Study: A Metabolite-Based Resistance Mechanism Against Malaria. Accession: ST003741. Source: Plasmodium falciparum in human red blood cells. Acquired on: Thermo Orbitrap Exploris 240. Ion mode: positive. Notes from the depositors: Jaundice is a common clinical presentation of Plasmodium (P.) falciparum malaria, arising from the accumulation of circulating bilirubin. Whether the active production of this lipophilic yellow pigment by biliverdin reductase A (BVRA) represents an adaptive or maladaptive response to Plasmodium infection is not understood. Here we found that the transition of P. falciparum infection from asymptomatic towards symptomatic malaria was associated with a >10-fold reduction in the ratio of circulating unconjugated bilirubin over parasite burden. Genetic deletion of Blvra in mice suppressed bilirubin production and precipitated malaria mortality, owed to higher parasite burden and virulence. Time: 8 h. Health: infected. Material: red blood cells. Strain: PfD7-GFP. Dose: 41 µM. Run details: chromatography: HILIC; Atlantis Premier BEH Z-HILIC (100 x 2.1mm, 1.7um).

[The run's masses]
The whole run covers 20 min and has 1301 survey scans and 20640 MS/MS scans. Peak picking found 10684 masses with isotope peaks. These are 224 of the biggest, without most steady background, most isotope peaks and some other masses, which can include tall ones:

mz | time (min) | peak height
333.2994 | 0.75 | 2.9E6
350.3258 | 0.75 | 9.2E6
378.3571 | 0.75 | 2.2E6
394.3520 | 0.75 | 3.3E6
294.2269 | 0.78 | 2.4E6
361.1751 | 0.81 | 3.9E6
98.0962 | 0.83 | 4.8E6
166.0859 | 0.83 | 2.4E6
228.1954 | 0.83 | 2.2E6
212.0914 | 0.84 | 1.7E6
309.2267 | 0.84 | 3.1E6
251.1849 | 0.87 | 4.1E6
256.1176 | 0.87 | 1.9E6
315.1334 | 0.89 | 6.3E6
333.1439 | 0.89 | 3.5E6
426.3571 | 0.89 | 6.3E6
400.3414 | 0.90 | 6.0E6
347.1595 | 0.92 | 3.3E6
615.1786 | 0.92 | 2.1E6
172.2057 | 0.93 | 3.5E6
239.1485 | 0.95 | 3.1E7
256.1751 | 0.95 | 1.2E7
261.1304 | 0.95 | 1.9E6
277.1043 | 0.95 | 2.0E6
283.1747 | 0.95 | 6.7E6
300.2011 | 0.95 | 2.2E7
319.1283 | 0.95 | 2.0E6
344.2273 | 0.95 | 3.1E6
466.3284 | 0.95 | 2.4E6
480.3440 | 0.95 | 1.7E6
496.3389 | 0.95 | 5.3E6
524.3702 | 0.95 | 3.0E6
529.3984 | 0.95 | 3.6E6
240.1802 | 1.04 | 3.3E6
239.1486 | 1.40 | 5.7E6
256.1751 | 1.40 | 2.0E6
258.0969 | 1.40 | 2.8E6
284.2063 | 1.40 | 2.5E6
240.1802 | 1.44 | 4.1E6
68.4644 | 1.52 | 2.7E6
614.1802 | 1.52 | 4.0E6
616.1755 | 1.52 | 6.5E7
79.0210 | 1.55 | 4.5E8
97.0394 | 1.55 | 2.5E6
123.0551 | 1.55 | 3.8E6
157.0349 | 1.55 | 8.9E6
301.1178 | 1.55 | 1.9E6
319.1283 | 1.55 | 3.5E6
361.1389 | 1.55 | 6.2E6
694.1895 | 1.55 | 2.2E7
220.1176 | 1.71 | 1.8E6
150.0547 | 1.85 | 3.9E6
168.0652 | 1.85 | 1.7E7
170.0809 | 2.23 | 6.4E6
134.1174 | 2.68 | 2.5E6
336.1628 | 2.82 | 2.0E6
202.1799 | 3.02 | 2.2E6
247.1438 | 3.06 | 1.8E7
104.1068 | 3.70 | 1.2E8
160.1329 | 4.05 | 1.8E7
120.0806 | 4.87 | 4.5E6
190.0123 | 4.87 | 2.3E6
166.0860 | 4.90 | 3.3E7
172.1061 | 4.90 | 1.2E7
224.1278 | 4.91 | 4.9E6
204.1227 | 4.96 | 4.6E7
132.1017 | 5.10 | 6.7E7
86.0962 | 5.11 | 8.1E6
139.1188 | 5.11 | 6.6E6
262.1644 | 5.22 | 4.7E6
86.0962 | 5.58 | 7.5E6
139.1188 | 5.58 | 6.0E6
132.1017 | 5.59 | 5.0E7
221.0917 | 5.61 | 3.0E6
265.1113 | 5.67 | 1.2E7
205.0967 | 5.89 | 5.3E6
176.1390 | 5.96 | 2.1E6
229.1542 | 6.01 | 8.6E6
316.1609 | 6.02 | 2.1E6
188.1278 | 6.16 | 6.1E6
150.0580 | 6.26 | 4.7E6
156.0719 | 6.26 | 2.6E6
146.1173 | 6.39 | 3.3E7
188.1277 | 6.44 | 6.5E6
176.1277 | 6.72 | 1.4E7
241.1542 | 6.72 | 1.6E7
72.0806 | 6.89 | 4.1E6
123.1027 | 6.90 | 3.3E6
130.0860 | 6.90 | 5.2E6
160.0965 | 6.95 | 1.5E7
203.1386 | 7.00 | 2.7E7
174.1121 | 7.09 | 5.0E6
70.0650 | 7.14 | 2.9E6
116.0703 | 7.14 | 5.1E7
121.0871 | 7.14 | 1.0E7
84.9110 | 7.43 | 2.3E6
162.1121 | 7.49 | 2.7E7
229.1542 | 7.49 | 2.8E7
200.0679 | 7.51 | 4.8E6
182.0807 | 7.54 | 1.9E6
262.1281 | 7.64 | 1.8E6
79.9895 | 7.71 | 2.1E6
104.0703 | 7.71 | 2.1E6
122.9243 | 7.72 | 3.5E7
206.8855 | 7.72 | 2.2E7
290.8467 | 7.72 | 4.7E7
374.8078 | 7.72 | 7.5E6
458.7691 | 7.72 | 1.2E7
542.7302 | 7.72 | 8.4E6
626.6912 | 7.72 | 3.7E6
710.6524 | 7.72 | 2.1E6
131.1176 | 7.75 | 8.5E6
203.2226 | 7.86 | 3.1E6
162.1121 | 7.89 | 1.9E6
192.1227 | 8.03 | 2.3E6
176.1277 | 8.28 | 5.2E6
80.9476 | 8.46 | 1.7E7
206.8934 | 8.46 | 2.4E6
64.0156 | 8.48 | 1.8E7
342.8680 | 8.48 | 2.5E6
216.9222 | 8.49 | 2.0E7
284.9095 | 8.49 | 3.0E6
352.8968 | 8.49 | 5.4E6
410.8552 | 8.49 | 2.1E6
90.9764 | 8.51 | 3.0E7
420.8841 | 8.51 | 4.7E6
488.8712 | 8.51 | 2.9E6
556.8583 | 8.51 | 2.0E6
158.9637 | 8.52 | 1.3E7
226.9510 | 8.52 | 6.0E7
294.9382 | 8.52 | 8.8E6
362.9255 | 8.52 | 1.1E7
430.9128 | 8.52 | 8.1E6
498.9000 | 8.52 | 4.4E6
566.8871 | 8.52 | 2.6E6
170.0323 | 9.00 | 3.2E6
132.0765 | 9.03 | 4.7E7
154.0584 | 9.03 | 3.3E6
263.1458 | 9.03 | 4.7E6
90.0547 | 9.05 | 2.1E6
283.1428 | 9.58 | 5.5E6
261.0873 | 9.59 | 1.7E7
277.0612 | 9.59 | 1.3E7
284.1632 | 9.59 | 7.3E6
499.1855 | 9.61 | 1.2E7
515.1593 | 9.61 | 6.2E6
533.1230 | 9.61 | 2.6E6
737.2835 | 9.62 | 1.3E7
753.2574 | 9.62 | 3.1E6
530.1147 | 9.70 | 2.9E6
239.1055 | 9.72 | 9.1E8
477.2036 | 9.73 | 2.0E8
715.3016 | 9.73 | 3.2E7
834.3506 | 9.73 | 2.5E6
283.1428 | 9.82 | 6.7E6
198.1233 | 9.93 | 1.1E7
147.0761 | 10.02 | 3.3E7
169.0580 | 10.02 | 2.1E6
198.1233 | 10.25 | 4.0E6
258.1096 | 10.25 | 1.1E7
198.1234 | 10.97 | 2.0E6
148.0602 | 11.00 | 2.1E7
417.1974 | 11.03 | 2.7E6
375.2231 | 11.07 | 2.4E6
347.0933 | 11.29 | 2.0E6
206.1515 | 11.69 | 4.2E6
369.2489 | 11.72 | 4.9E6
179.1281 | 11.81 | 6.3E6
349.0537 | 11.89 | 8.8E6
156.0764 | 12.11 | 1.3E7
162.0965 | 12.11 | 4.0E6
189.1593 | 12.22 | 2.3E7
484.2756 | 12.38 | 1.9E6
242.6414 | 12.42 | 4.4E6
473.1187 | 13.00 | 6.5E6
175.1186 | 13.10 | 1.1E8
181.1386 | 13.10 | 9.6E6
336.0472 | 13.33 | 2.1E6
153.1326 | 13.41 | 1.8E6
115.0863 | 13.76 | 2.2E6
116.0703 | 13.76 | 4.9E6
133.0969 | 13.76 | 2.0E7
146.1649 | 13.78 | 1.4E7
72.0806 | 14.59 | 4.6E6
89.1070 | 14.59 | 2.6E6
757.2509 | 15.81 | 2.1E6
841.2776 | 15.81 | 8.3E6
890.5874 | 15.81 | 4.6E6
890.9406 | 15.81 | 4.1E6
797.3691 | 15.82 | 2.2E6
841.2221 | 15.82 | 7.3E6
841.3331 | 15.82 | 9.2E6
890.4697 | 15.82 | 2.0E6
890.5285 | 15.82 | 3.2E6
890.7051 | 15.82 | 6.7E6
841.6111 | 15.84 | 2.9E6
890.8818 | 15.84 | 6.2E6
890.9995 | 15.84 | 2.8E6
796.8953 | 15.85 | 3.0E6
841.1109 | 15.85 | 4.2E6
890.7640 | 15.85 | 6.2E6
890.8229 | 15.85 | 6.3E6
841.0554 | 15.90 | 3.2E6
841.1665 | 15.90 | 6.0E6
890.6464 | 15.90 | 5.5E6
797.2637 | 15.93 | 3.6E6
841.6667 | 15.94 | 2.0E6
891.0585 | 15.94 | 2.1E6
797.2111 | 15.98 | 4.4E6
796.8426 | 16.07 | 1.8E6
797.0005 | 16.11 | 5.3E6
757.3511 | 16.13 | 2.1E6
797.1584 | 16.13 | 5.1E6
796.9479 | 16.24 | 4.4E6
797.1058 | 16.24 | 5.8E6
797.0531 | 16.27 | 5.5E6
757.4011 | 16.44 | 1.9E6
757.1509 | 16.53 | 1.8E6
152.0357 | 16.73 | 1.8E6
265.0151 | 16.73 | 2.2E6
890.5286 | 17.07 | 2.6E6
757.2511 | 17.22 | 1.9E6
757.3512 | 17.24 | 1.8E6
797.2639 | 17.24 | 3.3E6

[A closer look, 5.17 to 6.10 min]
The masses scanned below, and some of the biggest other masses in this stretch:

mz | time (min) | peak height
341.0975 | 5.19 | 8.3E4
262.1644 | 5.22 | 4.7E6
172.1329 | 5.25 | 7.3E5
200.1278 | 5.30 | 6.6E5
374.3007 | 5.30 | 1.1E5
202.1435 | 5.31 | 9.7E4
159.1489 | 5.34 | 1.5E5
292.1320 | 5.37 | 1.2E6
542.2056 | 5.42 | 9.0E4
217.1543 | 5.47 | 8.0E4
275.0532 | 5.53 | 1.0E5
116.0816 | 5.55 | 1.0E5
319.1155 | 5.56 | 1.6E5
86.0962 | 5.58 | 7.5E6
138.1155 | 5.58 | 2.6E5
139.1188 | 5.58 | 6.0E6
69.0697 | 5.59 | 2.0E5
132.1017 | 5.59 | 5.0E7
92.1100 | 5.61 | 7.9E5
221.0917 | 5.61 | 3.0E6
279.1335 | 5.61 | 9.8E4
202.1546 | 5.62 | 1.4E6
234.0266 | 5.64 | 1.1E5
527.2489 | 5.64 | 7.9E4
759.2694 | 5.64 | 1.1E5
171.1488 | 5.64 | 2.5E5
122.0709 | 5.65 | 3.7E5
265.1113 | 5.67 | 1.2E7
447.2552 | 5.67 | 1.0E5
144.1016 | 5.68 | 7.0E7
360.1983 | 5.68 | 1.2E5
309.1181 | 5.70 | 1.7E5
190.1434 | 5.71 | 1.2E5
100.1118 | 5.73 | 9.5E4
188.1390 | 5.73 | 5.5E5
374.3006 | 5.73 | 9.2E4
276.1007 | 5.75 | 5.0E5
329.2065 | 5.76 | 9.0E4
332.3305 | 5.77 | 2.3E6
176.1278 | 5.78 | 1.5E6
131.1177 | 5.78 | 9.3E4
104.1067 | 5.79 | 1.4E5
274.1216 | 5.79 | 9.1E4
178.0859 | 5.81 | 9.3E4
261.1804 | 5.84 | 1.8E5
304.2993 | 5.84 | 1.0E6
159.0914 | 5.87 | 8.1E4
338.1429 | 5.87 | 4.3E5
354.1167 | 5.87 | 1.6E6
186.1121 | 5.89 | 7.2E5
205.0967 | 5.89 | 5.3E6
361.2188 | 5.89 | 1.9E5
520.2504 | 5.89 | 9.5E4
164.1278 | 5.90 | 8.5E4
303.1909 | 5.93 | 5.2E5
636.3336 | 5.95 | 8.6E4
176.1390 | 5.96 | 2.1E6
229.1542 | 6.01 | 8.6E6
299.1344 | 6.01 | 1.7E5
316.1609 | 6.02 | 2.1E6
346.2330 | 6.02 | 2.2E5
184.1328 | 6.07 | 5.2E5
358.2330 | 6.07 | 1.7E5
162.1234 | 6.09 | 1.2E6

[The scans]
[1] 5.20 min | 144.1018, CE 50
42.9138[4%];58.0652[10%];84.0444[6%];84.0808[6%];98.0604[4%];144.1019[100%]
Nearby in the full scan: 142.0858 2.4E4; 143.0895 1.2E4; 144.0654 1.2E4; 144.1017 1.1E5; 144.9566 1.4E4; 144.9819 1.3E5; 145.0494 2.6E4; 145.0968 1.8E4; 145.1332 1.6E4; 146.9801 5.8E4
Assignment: Ion formula C7H14NO2+; adduct and structure open. Estimated probability 1.00.
Annotated peaks:
- m/z 58.0652 C3H8N+ (loss of C4H6O2)
- m/z 84.0444 C4H6NO+ (loss of C3H8O)
- m/z 84.0808 C5H10N+ (loss of C2H4O2)
- m/z 98.0604 C5H8NO+ (loss of C2H6O)
- m/z 144.1019 C7H14NO2+ precursor

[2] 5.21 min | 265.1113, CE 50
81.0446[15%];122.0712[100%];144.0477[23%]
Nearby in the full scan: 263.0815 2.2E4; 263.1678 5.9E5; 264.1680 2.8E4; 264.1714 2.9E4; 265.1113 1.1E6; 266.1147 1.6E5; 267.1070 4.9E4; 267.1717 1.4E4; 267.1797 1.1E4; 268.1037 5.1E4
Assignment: Ion formula C12H17N4OS+; adduct and structure open. Estimated probability 1.00. Class: Diazines.
Annotated peaks:
- m/z 81.0446 C4H5N2+
- m/z 122.0712 C6H8N3+
- m/z 144.0477 C6H10NOS+

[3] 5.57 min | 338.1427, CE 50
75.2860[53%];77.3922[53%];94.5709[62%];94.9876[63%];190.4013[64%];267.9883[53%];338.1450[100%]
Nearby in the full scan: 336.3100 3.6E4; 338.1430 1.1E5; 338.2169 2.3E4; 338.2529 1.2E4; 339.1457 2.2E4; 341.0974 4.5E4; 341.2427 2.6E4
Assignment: Ion formula C12H21N5NaO5+; adduct and structure open. A better scan would help confirm this. Much of the strong signal is not assigned to this ion.

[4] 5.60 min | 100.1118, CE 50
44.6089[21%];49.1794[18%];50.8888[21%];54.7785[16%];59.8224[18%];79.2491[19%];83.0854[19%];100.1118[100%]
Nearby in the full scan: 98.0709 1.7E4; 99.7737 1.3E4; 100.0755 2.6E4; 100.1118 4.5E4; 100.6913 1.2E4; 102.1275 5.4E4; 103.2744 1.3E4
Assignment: Ion formula C6H14N+; adduct and structure open. A better scan would help confirm this.

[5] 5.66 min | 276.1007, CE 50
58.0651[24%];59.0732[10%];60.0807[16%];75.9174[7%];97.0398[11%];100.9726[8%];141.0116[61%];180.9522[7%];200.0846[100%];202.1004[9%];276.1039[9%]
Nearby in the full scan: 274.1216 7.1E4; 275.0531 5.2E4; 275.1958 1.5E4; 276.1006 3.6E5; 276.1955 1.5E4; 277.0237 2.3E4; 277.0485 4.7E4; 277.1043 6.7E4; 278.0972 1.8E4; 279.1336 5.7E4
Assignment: Best formula C10H17N3O4S as [M+H]+; not identified further.
Annotated peaks:
- m/z 58.0651 C3H8N+
- m/z 60.0807 C3H10N+
- m/z 97.0398 C4H5N2O+
- m/z 141.0116 C5H5N2OS+
- m/z 200.0846 C8H14N3OS+ (loss of C2H4O3)
- m/z 202.1004 C8H16N3OS+ (loss of C2H2O3)
- m/z 276.1039 C10H18N3O4S+ precursor

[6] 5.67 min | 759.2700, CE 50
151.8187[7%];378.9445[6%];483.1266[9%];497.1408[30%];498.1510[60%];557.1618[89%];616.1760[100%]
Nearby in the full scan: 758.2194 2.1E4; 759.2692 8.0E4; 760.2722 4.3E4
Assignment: Formula candidates: C35H43N4O15+, score 0.12. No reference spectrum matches.

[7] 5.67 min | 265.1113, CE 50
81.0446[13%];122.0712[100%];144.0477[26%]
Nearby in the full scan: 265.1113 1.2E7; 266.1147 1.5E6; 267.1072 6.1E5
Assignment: Ion formula C12H17N4OS+; adduct and structure open. Estimated probability 1.00. Class: Diazines.
Annotated peaks:
- m/z 81.0446 C4H5N2+
- m/z 122.0712 C6H8N3+
- m/z 144.0477 C6H10NOS+

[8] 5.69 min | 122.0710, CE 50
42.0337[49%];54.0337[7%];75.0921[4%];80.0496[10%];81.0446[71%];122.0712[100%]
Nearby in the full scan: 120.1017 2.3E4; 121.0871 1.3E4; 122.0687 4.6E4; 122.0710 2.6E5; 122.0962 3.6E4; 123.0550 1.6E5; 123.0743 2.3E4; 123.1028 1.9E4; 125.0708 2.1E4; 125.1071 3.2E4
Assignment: This mass peaks at the same time as that of scan 2, whose fragments include this mass, so it may be a piece formed before the scan. Going by this scan only: Ion formula C6H8N3+; adduct and structure open. Estimated probability 1.00.
Annotated peaks:
- m/z 42.0337 C2H4N+ (loss of C4H4N2)
- m/z 54.0337 C3H4N+ (loss of C3H4N2)
- m/z 80.0496 C5H6N+ (loss of CH2N2)
- m/z 81.0446 C4H5N2+ (loss of C2H3N)
- m/z 122.0712 C6H8N3+ precursor

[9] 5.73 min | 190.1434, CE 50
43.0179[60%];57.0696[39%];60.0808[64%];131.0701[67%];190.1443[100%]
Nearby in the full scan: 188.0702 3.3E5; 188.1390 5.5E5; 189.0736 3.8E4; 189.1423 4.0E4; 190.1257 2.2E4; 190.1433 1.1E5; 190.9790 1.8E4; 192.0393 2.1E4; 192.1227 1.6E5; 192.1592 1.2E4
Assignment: Likely formula C9H19NO3 ([M+H]+, ion C9H20NO3+). Estimated probability 0.92.
Annotated peaks:
- m/z 43.0179 C2H3O+
- m/z 57.0696 C4H9+
- m/z 60.0808 C3H10N+
- m/z 131.0701 C6H11O3+ (loss of C3H9N)
- m/z 190.1443 C9H20NO3+ precursor

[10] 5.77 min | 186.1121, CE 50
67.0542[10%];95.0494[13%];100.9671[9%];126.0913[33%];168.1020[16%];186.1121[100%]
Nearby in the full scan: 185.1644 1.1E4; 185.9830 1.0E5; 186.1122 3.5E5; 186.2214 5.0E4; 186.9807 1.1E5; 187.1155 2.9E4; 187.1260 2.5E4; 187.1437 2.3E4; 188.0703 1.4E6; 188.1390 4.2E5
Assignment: Ion formula C9H16NO3+; adduct and structure open. Estimated probability 1.00.
Annotated peaks:
- m/z 67.0542 C5H7+
- m/z 95.0494 C6H7O+ (loss of C3H9NO2)
- m/z 126.0913 C7H12NO+ (loss of C2H4O2)
- m/z 168.1020 C9H14NO2+ (loss of H2O)
- m/z 186.1121 C9H16NO3+ precursor

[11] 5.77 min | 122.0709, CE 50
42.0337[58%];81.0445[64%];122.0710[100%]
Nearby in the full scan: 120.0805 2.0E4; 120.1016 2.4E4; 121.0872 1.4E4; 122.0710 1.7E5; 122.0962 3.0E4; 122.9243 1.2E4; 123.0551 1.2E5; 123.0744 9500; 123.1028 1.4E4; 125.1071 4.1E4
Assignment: This mass peaks at the same time as that of scan 2, which has this ion among its fragments, so it may be a piece broken off in the ion source. From this scan alone: Ion formula C6H8N3+; adduct and structure open. Estimated probability 0.99.
Annotated peaks:
- m/z 42.0337 C2H4N+ (loss of C4H4N2)
- m/z 81.0445 C4H5N2+ (loss of C2H3N)
- m/z 122.0710 C6H8N3+ precursor

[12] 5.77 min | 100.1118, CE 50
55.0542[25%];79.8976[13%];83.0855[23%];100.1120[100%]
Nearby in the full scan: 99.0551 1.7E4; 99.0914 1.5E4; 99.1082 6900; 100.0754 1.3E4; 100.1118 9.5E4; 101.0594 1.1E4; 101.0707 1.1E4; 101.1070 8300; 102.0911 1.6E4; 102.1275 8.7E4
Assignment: Ion formula C6H14N+; adduct and structure open. Estimated probability 1.00.
Annotated peaks:
- m/z 55.0542 C4H7+ (loss of C2H7N)
- m/z 83.0855 C6H11+ (loss of NH3)
- m/z 100.1120 C6H14N+ precursor

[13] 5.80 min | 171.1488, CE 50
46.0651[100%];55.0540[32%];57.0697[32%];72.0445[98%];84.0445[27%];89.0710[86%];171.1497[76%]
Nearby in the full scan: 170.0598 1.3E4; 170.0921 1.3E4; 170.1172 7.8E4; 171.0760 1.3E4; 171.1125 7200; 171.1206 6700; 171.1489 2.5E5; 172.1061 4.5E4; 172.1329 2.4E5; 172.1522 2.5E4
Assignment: [M+H]+ of C9H18N2O, probably 3-Cyclohexyl-1,1-dimethylurea, CN(C)C(=O)NC1CCCCC1. Estimated probability 0.90. Class: Organic carbonic acids and derivatives.
Candidates for C9H18N2O [M+H]+, with the chance of each:
- 3-Cyclohexyl-1,1-dimethylurea, CN(C)C(=O)NC1CCCCC1, p=0.90
- other, p=0.10
Annotated peaks:
- m/z 46.0651 C2H8N+
- m/z 55.0540 C4H7+
- m/z 57.0697 C4H9+
- m/z 72.0445 C3H6NO+ (loss of C6H13N)
- m/z 84.0445 C4H6NO+ (loss of C5H13N)
- m/z 89.0710 C3H9N2O+ (loss of C6H10)
- m/z 171.1497 C9H19N2O+ precursor

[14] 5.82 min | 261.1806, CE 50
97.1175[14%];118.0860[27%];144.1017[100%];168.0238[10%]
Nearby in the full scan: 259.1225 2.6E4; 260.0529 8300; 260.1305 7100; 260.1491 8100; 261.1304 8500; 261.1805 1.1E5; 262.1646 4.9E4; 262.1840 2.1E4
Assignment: Ion formula C12H25N2O4+; adduct and structure open. Estimated probability 0.95. Class: Carboxylic acids and derivatives.
Annotated peaks:
- m/z 118.0860 C5H12NO2+
- m/z 144.1017 C7H14NO2+

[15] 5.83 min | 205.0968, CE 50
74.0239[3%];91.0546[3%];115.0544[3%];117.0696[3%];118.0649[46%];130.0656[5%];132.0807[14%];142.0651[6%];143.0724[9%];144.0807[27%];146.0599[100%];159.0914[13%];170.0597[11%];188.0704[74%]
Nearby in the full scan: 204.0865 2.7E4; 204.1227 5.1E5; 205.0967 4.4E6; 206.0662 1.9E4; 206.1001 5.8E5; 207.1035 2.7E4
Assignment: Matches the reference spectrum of Tryptophan. Formula C11H12N2O2, ion [M+H]+, structure NC(Cc1c[nH]c2ccccc12)C(=O)O. Belongs to Organoheterocyclic compounds / Indoles and derivatives.
Annotated peaks:
- m/z 74.0239 C2H4NO2+
- m/z 91.0546 C7H7+
- m/z 115.0544 C9H7+ (loss of C2H6N2O2)
- m/z 117.0696 C9H9+ (loss of C2H4N2O2)
- m/z 118.0649 C8H8N+ (loss of C3H5NO2)
- m/z 130.0656 C9H8N+ indolylmethyl (quinolinium)
- m/z 132.0807 C9H10N+ (loss of C2H3NO2)
- m/z 142.0651 C10H8N+ (loss of CH5NO2)
- m/z 144.0807 C10H10N+ (loss of CH3NO2)
- m/z 146.0599 C9H8NO+ (loss of C2H5NO)
- m/z 159.0914 C10H11N2+ tryptophan immonium
- m/z 170.0597 C11H8NO+ (loss of H2O + NH3)
- m/z 188.0704 C11H10NO2+ (loss of NH3)

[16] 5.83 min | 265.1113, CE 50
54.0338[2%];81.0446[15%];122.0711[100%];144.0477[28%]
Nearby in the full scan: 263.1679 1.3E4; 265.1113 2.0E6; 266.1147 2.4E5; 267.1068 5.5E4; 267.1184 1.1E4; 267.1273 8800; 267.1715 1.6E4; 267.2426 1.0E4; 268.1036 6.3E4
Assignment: [M]+ of Thiamine (C12H17N4OS); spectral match. Cc1ncc(C[n+]2csc(CCO)c2C)c(=N)[nH]1. Compound class: Organoheterocyclic compounds > Diazines.
Annotated peaks:
- m/z 54.0338 C3H4N+
- m/z 81.0446 C4H5N2+
- m/z 122.0711 C6H8N3+
- m/z 144.0477 C6H10NOS+

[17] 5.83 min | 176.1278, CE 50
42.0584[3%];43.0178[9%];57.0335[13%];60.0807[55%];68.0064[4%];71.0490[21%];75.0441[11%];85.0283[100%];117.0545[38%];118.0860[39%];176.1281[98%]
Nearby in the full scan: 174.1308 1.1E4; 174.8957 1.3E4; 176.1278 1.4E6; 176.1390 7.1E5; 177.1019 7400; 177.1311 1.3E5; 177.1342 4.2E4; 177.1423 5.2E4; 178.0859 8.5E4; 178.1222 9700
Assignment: Ion formula C8H18NO3+; adduct and structure open. Estimated probability 1.00.
Annotated peaks:
- m/z 43.0178 C2H3O+
- m/z 57.0335 C3H5O+
- m/z 60.0807 C3H10N+
- m/z 71.0490 C4H7O+
- m/z 75.0441 C3H7O2+
- m/z 85.0283 C4H5O2+
- m/z 117.0545 C5H9O3+ (loss of C3H9N)
- m/z 118.0860 C5H12NO2+ (loss of C3H6O)
- m/z 176.1281 C8H18NO3+ precursor

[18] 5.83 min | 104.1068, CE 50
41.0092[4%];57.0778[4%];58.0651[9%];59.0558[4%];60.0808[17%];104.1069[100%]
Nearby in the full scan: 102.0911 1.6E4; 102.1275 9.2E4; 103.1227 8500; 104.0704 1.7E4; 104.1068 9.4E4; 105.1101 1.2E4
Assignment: Ion formula C5H14NO+; adduct and structure open. Estimated probability 1.00. Class: Organonitrogen compounds.
Annotated peaks:
- m/z 58.0651 C3H8N+ (loss of C2H6O)
- m/z 60.0808 C3H10N+ (loss of C2H4O)
- m/z 104.1069 C5H14NO+ precursor

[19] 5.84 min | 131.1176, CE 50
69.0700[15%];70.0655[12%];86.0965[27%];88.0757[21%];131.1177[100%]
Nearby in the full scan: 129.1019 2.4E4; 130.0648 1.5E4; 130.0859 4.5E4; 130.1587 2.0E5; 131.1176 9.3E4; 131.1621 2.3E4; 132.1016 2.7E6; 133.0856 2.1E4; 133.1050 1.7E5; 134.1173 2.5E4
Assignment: Likely formula C6H14N2O ([M+H]+, ion C6H15N2O+). Estimated probability 0.90.
Candidates for C6H14N2O [M+H]+, with the chance of each:
- isoleucinamide, CCC(C)C(N)C(N)=O, p=0.15
- CC(C)CC(N)C(N)=O, p=0.04
- 2-(dimethylamino)butanamide, CCC(C(N)=O)N(C)C, p=0.04
- other, p=0.77
Annotated peaks:
- m/z 69.0700 C5H9+ (loss of CH6N2O)
- m/z 70.0655 C4H8N+ (loss of C2H7NO)
- m/z 86.0965 C5H12N+ (loss of CH3NO)
- m/z 88.0757 C4H10NO+ (loss of C2H5N)
- m/z 131.1177 C6H15N2O+ precursor

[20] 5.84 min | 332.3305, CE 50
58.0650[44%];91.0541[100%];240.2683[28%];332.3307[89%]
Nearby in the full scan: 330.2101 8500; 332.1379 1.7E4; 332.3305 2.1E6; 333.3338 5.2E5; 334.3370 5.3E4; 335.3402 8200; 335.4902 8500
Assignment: [M]+ of C23H42N: Benzyl-dimethyl-tetradecylammonium, CCCCCCCCCCCCCC[N+](C)(C)Cc1ccccc1, or an isomer much like it. Estimated probability 0.97. Class: Benzene and substituted derivatives.
Annotated peaks:
- m/z 58.0650 C3H8N+
- m/z 91.0541 C7H7+
- m/z 240.2683 C16H34N+ (loss of C7H8)
- m/z 332.3307 C23H42N+ precursor

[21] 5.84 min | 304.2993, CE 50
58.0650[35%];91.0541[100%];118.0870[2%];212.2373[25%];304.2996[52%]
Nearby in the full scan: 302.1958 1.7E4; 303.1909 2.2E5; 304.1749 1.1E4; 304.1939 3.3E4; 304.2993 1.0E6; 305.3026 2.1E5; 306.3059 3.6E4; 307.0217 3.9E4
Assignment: Ion formula C21H38N+; adduct and structure open. Estimated probability 1.00. Class: Benzene and substituted derivatives.
Annotated peaks:
- m/z 58.0650 C3H8N+
- m/z 91.0541 C7H7+
- m/z 212.2373 C14H30N+ (loss of C7H8)
- m/z 304.2996 C21H38N+ precursor

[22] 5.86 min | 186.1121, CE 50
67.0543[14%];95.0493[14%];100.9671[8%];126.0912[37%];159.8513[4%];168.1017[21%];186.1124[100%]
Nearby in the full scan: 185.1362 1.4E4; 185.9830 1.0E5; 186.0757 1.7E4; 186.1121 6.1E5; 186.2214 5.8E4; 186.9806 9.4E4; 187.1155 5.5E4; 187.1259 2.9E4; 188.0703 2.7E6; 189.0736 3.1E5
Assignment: Ion formula C9H16NO3+; adduct and structure open. Estimated probability 1.00.
Annotated peaks:
- m/z 67.0543 C5H7+
- m/z 95.0493 C6H7O+ (loss of C3H9NO2)
- m/z 126.0912 C7H12NO+ (loss of C2H4O2)
- m/z 168.1017 C9H14NO2+ (loss of H2O)
- m/z 186.1124 C9H16NO3+ precursor

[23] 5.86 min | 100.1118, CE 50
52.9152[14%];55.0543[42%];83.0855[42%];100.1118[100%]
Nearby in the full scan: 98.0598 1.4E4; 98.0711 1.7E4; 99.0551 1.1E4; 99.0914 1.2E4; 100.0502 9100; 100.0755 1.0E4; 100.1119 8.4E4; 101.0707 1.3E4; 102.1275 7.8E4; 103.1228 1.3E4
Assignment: Ion formula C6H14N+; adduct and structure open. Estimated probability 1.00.
Annotated peaks:
- m/z 55.0543 C4H7+ (loss of C2H7N)
- m/z 83.0855 C6H11+ (loss of NH3)
- m/z 100.1118 C6H14N+ precursor

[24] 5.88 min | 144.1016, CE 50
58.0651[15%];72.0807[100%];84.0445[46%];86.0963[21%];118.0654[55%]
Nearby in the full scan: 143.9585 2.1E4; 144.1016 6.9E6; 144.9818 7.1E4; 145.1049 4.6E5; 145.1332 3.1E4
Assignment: Ion formula C7H14NO2+; adduct and structure open. Estimated probability 1.00.
Annotated peaks:
- m/z 58.0651 C3H8N+ (loss of C4H6O2)
- m/z 72.0807 C4H10N+ (loss of C3H4O2)
- m/z 84.0445 C4H6NO+ (loss of C3H8O)
- m/z 86.0963 C5H12N+ (loss of C2H2O2)

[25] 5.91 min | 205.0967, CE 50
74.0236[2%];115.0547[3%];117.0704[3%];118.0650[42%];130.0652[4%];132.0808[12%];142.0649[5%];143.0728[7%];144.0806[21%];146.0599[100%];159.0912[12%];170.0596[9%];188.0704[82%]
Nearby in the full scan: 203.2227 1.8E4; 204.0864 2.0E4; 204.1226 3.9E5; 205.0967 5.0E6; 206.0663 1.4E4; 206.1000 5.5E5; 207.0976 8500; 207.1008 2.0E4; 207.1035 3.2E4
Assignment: Putatively Tryptophan (C11H12N2O2, [M+H]+): c1[nH]c2ccccc2c1CC(N)C(=O)O.
Annotated peaks:
- m/z 74.0236 C2H4NO2+
- m/z 115.0547 C9H7+ (loss of C2H6N2O2)
- m/z 117.0704 C9H9+ (loss of C2H4N2O2)
- m/z 118.0650 C8H8N+ (loss of C3H5NO2)
- m/z 130.0652 C9H8N+ indolylmethyl (quinolinium)
- m/z 132.0808 C9H10N+ (loss of C2H3NO2)
- m/z 142.0649 C10H8N+ (loss of CH5NO2)
- m/z 144.0806 C10H10N+ (loss of CH3NO2)
- m/z 146.0599 C9H8NO+ (loss of C2H5NO)
- m/z 159.0912 C10H11N2+ tryptophan immonium
- m/z 170.0596 C11H8NO+ (loss of H2O + NH3)
- m/z 188.0704 C11H10NO2+ (loss of NH3)

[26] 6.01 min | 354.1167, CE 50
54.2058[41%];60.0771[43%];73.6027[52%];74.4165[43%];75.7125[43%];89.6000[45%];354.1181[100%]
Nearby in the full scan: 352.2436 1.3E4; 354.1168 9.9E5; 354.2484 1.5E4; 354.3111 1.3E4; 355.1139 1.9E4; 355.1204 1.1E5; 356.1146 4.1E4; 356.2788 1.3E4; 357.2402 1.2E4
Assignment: Ion formula C12H21KN5O5+; adduct and structure open. Another ion of the same compound would help confirm this. Much of the strong signal is not assigned to this ion.

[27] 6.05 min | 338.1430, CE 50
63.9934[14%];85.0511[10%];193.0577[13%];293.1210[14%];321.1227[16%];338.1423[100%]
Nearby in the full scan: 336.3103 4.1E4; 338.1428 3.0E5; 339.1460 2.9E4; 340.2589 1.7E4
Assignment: Ion formula probably C12H21N5NaO5+. A better scan would help confirm this. Estimated probability 0.79.
Annotated peaks:
- m/z 63.9934 C4O+•
- m/z 193.0577 C7H10N2NaO3+
- m/z 293.1210 C11H18N4NaO4+ (loss of CH3NO)
- m/z 338.1423 C12H21N5NaO5+ precursor

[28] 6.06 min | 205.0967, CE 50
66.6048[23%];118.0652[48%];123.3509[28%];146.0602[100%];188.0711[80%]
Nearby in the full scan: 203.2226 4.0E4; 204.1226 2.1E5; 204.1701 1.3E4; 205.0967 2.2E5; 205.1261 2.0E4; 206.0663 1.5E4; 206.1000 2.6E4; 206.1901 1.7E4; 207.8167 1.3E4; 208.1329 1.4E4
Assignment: [M+H]+ of C11H12N2O2, probably Tryptophan, NC(Cc1c[nH]c2ccccc12)C(=O)O. Estimated probability 0.72.
Candidates for C11H12N2O2 [M+H]+, with the chance of each:
- Tryptophan, NC(Cc1c[nH]c2ccccc12)C(=O)O, p=0.72
- other, p=0.28
Annotated peaks:
- m/z 118.0652 C8H8N+ (loss of C3H5NO2)
- m/z 146.0602 C9H8NO+ (loss of C2H5NO)
- m/z 188.0711 C11H10NO2+ (loss of NH3)

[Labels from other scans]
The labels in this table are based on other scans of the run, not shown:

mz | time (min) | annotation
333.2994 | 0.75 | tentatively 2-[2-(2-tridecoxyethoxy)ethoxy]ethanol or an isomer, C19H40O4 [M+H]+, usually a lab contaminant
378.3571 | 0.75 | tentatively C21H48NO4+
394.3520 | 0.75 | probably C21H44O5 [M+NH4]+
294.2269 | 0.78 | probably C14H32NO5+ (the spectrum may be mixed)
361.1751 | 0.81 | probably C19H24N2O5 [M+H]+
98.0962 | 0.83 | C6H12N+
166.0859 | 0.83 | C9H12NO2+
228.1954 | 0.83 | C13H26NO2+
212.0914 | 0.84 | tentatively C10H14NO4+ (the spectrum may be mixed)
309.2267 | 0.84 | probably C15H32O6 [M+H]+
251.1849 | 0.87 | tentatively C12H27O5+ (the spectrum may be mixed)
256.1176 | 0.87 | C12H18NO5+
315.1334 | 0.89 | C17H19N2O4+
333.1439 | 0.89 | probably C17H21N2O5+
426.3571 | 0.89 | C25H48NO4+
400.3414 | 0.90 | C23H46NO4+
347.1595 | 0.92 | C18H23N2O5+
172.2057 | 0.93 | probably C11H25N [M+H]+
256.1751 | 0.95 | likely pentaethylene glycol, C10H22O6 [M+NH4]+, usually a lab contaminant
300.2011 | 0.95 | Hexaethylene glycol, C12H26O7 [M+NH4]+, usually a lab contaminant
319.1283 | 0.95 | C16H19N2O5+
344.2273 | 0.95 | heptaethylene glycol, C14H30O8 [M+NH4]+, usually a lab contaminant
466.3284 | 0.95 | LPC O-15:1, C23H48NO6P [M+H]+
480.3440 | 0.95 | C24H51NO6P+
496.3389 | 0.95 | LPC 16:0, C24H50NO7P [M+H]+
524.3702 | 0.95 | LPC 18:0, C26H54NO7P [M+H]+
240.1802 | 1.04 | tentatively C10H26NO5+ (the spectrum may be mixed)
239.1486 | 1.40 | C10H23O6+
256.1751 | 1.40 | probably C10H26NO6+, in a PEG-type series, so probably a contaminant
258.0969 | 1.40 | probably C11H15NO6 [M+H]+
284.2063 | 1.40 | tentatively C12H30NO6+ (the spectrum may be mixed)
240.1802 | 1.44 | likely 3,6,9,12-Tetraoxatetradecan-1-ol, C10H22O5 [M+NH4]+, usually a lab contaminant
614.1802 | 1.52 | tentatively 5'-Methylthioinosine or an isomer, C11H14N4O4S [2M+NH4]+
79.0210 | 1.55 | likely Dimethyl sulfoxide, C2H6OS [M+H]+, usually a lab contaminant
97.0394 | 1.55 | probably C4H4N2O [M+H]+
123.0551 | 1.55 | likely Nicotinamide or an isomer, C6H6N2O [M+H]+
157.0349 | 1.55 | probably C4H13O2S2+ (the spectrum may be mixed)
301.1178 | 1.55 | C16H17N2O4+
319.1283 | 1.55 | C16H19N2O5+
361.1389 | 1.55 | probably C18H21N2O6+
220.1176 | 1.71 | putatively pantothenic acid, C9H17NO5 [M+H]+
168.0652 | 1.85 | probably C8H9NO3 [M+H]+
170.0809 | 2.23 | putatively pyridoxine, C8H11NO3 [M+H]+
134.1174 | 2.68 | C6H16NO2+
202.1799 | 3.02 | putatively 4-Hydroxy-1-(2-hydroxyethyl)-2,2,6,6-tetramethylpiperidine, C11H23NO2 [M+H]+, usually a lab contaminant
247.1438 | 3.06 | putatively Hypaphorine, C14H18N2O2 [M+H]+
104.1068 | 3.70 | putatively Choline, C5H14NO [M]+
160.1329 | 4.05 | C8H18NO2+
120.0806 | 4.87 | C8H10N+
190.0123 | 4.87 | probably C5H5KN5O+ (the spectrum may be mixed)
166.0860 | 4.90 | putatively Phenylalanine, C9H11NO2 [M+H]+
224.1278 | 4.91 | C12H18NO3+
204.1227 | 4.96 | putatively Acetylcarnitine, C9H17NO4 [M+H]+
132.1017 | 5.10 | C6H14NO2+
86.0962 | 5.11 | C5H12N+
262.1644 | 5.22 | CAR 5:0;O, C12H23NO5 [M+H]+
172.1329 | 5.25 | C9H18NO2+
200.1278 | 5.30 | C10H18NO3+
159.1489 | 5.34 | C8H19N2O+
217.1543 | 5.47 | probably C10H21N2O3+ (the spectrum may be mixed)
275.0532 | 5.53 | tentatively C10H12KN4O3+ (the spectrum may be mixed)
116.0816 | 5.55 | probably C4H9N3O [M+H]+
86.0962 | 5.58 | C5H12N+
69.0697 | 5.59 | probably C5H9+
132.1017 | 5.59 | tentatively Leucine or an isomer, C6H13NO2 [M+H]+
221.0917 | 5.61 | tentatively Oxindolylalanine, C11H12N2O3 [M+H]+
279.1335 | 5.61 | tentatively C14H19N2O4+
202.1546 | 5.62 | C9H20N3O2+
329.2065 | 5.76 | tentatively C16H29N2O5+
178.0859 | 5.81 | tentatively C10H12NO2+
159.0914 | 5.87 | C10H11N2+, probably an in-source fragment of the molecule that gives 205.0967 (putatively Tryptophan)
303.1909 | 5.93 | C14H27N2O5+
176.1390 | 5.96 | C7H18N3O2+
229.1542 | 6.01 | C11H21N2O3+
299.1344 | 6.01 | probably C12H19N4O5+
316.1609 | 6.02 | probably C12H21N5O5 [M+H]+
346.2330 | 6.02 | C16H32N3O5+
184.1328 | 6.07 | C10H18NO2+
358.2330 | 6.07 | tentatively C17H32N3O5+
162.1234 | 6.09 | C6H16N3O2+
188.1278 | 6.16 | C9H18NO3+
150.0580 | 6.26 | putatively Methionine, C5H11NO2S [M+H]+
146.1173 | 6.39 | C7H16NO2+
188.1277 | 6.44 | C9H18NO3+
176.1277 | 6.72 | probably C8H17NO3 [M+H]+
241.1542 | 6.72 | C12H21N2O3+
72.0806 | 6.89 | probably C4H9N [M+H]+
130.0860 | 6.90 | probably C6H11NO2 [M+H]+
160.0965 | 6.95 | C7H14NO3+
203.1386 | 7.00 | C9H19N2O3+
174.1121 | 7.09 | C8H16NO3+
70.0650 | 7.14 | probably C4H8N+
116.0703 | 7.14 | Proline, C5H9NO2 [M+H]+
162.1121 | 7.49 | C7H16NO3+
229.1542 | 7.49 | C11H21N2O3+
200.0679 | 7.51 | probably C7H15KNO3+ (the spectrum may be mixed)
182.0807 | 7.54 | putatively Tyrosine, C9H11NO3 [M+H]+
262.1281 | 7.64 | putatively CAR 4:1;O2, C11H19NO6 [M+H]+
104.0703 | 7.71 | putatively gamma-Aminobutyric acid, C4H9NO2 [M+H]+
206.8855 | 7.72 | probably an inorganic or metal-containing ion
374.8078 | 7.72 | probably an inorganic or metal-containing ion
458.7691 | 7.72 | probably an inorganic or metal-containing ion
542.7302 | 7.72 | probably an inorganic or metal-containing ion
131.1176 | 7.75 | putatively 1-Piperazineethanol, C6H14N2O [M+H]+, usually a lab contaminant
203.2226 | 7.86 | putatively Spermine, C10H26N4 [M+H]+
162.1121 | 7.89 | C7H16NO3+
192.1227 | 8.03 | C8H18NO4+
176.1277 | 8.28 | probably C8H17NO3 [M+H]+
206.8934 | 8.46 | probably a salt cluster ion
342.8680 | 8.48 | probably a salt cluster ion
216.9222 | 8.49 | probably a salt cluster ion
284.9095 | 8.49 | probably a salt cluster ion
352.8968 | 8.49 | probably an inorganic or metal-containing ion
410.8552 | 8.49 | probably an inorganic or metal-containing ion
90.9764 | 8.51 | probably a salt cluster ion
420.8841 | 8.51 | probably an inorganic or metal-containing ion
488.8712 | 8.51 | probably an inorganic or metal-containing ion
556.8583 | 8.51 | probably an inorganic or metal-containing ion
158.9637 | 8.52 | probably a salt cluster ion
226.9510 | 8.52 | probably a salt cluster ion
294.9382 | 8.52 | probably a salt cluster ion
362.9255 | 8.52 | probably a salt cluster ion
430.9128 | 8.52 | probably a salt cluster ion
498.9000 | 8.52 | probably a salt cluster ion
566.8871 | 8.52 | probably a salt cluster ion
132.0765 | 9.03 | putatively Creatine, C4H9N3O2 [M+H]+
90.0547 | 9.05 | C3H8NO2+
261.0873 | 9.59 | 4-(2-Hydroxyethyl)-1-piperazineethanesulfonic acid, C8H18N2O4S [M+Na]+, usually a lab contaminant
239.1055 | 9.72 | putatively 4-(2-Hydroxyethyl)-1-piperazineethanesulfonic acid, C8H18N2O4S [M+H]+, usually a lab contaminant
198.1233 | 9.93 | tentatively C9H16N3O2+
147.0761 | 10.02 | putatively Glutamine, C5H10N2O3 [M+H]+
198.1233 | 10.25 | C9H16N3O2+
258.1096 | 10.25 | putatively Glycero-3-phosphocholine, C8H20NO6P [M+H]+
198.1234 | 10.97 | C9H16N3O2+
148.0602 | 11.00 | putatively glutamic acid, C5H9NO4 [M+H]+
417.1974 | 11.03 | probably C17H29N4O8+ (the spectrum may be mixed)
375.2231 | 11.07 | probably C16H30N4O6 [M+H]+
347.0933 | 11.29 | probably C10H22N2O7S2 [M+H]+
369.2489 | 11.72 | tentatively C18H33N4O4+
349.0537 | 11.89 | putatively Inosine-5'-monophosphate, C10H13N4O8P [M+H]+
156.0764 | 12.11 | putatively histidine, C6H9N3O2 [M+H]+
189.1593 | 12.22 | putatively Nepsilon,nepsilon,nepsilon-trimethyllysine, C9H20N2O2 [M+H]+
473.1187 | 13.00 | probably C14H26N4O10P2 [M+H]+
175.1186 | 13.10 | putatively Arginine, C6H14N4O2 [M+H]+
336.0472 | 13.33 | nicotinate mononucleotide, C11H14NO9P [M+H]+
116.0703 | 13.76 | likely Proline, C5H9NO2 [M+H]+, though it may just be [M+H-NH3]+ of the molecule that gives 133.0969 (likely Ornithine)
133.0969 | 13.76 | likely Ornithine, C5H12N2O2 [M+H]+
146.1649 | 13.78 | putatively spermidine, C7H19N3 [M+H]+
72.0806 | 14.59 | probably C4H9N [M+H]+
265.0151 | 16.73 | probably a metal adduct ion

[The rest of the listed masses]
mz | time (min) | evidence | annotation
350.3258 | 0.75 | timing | probably [M+NH4]+ of the molecule that gives 333.2994 (tentatively 2-[2-(2-tridecoxyethoxy)ethoxy]ethanol or an isomer), usually a lab contaminant
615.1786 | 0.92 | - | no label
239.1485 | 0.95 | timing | probably [M+H]+ of the molecule that gives 256.1751 (likely pentaethylene glycol), usually a lab contaminant
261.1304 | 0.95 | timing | probably [M+Na]+ of the molecule that gives 256.1751 (likely pentaethylene glycol), usually a lab contaminant
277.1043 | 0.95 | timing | probably [M+K]+ of the molecule that gives 256.1751 (likely pentaethylene glycol), usually a lab contaminant
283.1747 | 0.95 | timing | probably [M+H]+ of the molecule that gives 300.2011 (Hexaethylene glycol), usually a lab contaminant
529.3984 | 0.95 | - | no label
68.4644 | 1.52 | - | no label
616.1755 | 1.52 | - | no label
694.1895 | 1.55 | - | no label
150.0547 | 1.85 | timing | probably [M+H-H2O]+ of the molecule that gives 168.0652 (C8H9NO3)
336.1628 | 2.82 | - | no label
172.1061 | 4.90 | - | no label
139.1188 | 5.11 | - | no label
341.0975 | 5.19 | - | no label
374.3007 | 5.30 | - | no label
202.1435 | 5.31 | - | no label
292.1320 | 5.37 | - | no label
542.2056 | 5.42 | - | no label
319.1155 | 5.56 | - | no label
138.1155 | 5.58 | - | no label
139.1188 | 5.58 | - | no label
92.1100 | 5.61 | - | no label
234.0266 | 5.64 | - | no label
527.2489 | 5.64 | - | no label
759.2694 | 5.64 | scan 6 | no label
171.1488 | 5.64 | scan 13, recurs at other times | likely 3-Cyclohexyl-1,1-dimethylurea, C9H18N2O [M+H]+ (perhaps background, or a peak's tail)
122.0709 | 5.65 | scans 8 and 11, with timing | C6H8N3+, probably an in-source fragment of the molecule that gives 265.1113 (putatively Thiamine)
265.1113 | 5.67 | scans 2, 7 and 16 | putatively Thiamine, C12H17N4OS [M]+
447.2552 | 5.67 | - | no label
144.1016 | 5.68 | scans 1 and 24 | C7H14NO2+
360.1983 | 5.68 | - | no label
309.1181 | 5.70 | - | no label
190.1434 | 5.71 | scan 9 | probably C9H19NO3 [M+H]+
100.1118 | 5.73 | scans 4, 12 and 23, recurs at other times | probably C6H14N+ (perhaps background, or a peak's tail)
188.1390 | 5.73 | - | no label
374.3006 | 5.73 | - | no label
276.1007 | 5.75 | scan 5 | probably C10H17N3O4S [M+H]+
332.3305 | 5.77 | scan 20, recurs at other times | Benzyl-dimethyl-tetradecylammonium or an isomer, C23H42N [M]+, usually a lab contaminant (perhaps background, or a peak's tail)
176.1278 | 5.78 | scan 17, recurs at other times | C8H18NO3+ (perhaps background, or a peak's tail)
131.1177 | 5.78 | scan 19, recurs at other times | probably C6H14N2O [M+H]+ (perhaps background, or a peak's tail)
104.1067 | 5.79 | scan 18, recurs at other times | C5H14NO+ (perhaps background, or a peak's tail)
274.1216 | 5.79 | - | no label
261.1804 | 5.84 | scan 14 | C12H25N2O4+
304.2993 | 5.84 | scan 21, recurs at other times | C21H38N+ (perhaps background, or a peak's tail)
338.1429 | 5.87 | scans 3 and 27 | probably C12H21N5NaO5+ (the spectrum may be mixed)
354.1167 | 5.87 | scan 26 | probably C12H21KN5O5+ (the spectrum may be mixed)
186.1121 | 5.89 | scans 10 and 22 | C9H16NO3+
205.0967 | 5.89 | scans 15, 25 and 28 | putatively Tryptophan, C11H12N2O2 [M+H]+
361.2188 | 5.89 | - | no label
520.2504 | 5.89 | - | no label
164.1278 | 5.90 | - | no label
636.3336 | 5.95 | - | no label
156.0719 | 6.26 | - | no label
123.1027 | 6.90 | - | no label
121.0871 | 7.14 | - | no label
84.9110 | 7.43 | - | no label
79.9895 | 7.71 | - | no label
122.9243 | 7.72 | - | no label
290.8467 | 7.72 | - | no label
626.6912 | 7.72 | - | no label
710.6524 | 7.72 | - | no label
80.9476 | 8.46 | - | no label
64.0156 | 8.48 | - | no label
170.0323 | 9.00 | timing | probably [M+K]+ of the molecule that gives 132.0765 (putatively Creatine)
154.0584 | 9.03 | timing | probably [M+Na]+ of the molecule that gives 132.0765 (putatively Creatine)
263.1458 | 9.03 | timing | probably [2M+H]+ of the molecule that gives 132.0765 (putatively Creatine)
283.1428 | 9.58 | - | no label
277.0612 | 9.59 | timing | probably [M+K]+ of the molecule that gives 261.0873 (C8H18N2O4S), usually a lab contaminant
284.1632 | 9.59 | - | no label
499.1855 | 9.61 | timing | probably [2M+Na]+ of the molecule that gives 261.0873 (C8H18N2O4S), usually a lab contaminant
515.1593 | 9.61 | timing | probably [2M+K]+ of the molecule that gives 261.0873 (C8H18N2O4S), usually a lab contaminant
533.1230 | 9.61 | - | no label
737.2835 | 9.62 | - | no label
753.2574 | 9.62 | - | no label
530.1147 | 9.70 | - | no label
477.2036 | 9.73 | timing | probably [2M+H]+ of the molecule that gives 239.1055 (C8H18N2O4S), usually a lab contaminant
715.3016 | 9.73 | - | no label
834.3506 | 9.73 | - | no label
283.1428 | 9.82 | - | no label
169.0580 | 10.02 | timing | probably [M+Na]+ of the molecule that gives 147.0761 (putatively Glutamine)
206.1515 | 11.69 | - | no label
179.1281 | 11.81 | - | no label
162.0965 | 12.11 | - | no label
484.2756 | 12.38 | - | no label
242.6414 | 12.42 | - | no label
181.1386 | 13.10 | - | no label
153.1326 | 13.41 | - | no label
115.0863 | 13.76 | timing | probably [M+H-H2O]+ of the molecule that gives 133.0969 (likely Ornithine)
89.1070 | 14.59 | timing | probably [M+NH4]+ of the molecule that gives 72.0806 (C4H9N)
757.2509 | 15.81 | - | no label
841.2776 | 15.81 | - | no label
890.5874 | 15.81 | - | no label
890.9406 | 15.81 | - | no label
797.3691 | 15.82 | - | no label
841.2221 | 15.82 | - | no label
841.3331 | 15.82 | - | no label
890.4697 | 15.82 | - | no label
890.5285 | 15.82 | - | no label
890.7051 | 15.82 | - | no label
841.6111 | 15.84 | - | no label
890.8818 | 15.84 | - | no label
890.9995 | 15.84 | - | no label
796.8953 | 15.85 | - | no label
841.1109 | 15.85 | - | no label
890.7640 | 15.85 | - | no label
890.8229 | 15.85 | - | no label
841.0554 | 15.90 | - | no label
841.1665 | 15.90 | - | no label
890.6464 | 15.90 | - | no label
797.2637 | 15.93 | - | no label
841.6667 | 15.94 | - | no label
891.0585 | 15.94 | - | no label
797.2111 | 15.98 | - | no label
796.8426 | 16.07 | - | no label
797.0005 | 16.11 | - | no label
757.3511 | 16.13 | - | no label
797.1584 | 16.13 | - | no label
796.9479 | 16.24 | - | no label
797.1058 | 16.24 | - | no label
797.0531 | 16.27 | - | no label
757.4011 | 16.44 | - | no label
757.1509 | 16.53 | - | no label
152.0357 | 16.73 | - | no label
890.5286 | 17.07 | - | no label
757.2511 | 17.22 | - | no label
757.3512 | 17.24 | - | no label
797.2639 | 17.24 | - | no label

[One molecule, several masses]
- At 0.75 min, 2 masses probably come from one molecule, tentatively 2-[2-(2-tridecoxyethoxy)ethoxy]ethanol or an isomer (C19H40O4), usually a lab contaminant: 333.2994 [M+H]+ and 350.3258 [M+NH4]+.
- At 0.95 min, 2 masses probably come from one molecule, Hexaethylene glycol (C12H26O7), usually a lab contaminant: 300.2011 [M+NH4]+ and 283.1747 [M+H]+.
- At 0.95 min, 4 masses probably come from one molecule, likely pentaethylene glycol (C10H22O6), usually a lab contaminant: 256.1751 [M+NH4]+, 239.1485 [M+H]+, 261.1304 [M+Na]+ and 277.1043 [M+K]+.
- At 1.85 min, 2 masses probably come from one molecule, C8H9NO3: 168.0652 [M+H]+ and 150.0547 [M+H-H2O]+.
- At 5.67 min, 2 masses probably come from one molecule, putatively Thiamine (C12H17N4OS): 265.1113 [M]+ and 122.0709 fragment.
- At 5.89 min, 2 masses probably come from one molecule, putatively Tryptophan (C11H12N2O2): 205.0967 [M+H]+ and 159.0914 fragment.
- At 9.03 min, 4 masses probably come from one molecule, putatively Creatine (C4H9N3O2): 132.0765 [M+H]+, 154.0584 [M+Na]+, 170.0323 [M+K]+ and 263.1458 [2M+H]+.
- At 9.59 min, 4 masses probably come from one molecule, 4-(2-Hydroxyethyl)-1-piperazineethanesulfonic acid (C8H18N2O4S), usually a lab contaminant: 261.0873 [M+Na]+, 277.0612 [M+K]+, 499.1855 [2M+Na]+ and 515.1593 [2M+K]+.
- At 9.72 min, 2 masses probably come from one molecule, putatively 4-(2-Hydroxyethyl)-1-piperazineethanesulfonic acid (C8H18N2O4S), usually a lab contaminant: 239.1055 [M+H]+ and 477.2036 [2M+H]+.
- At 10.02 min, 2 masses probably come from one molecule, putatively Glutamine (C5H10N2O3): 147.0761 [M+H]+ and 169.0580 [M+Na]+.
- At 13.76 min, 2 masses probably come from one molecule, likely Ornithine (C5H12N2O2): 133.0969 [M+H]+ and 115.0863 [M+H-H2O]+.
- At 14.59 min, 2 masses probably come from one molecule, C4H9N: 72.0806 [M+H]+ and 89.1070 [M+NH4]+.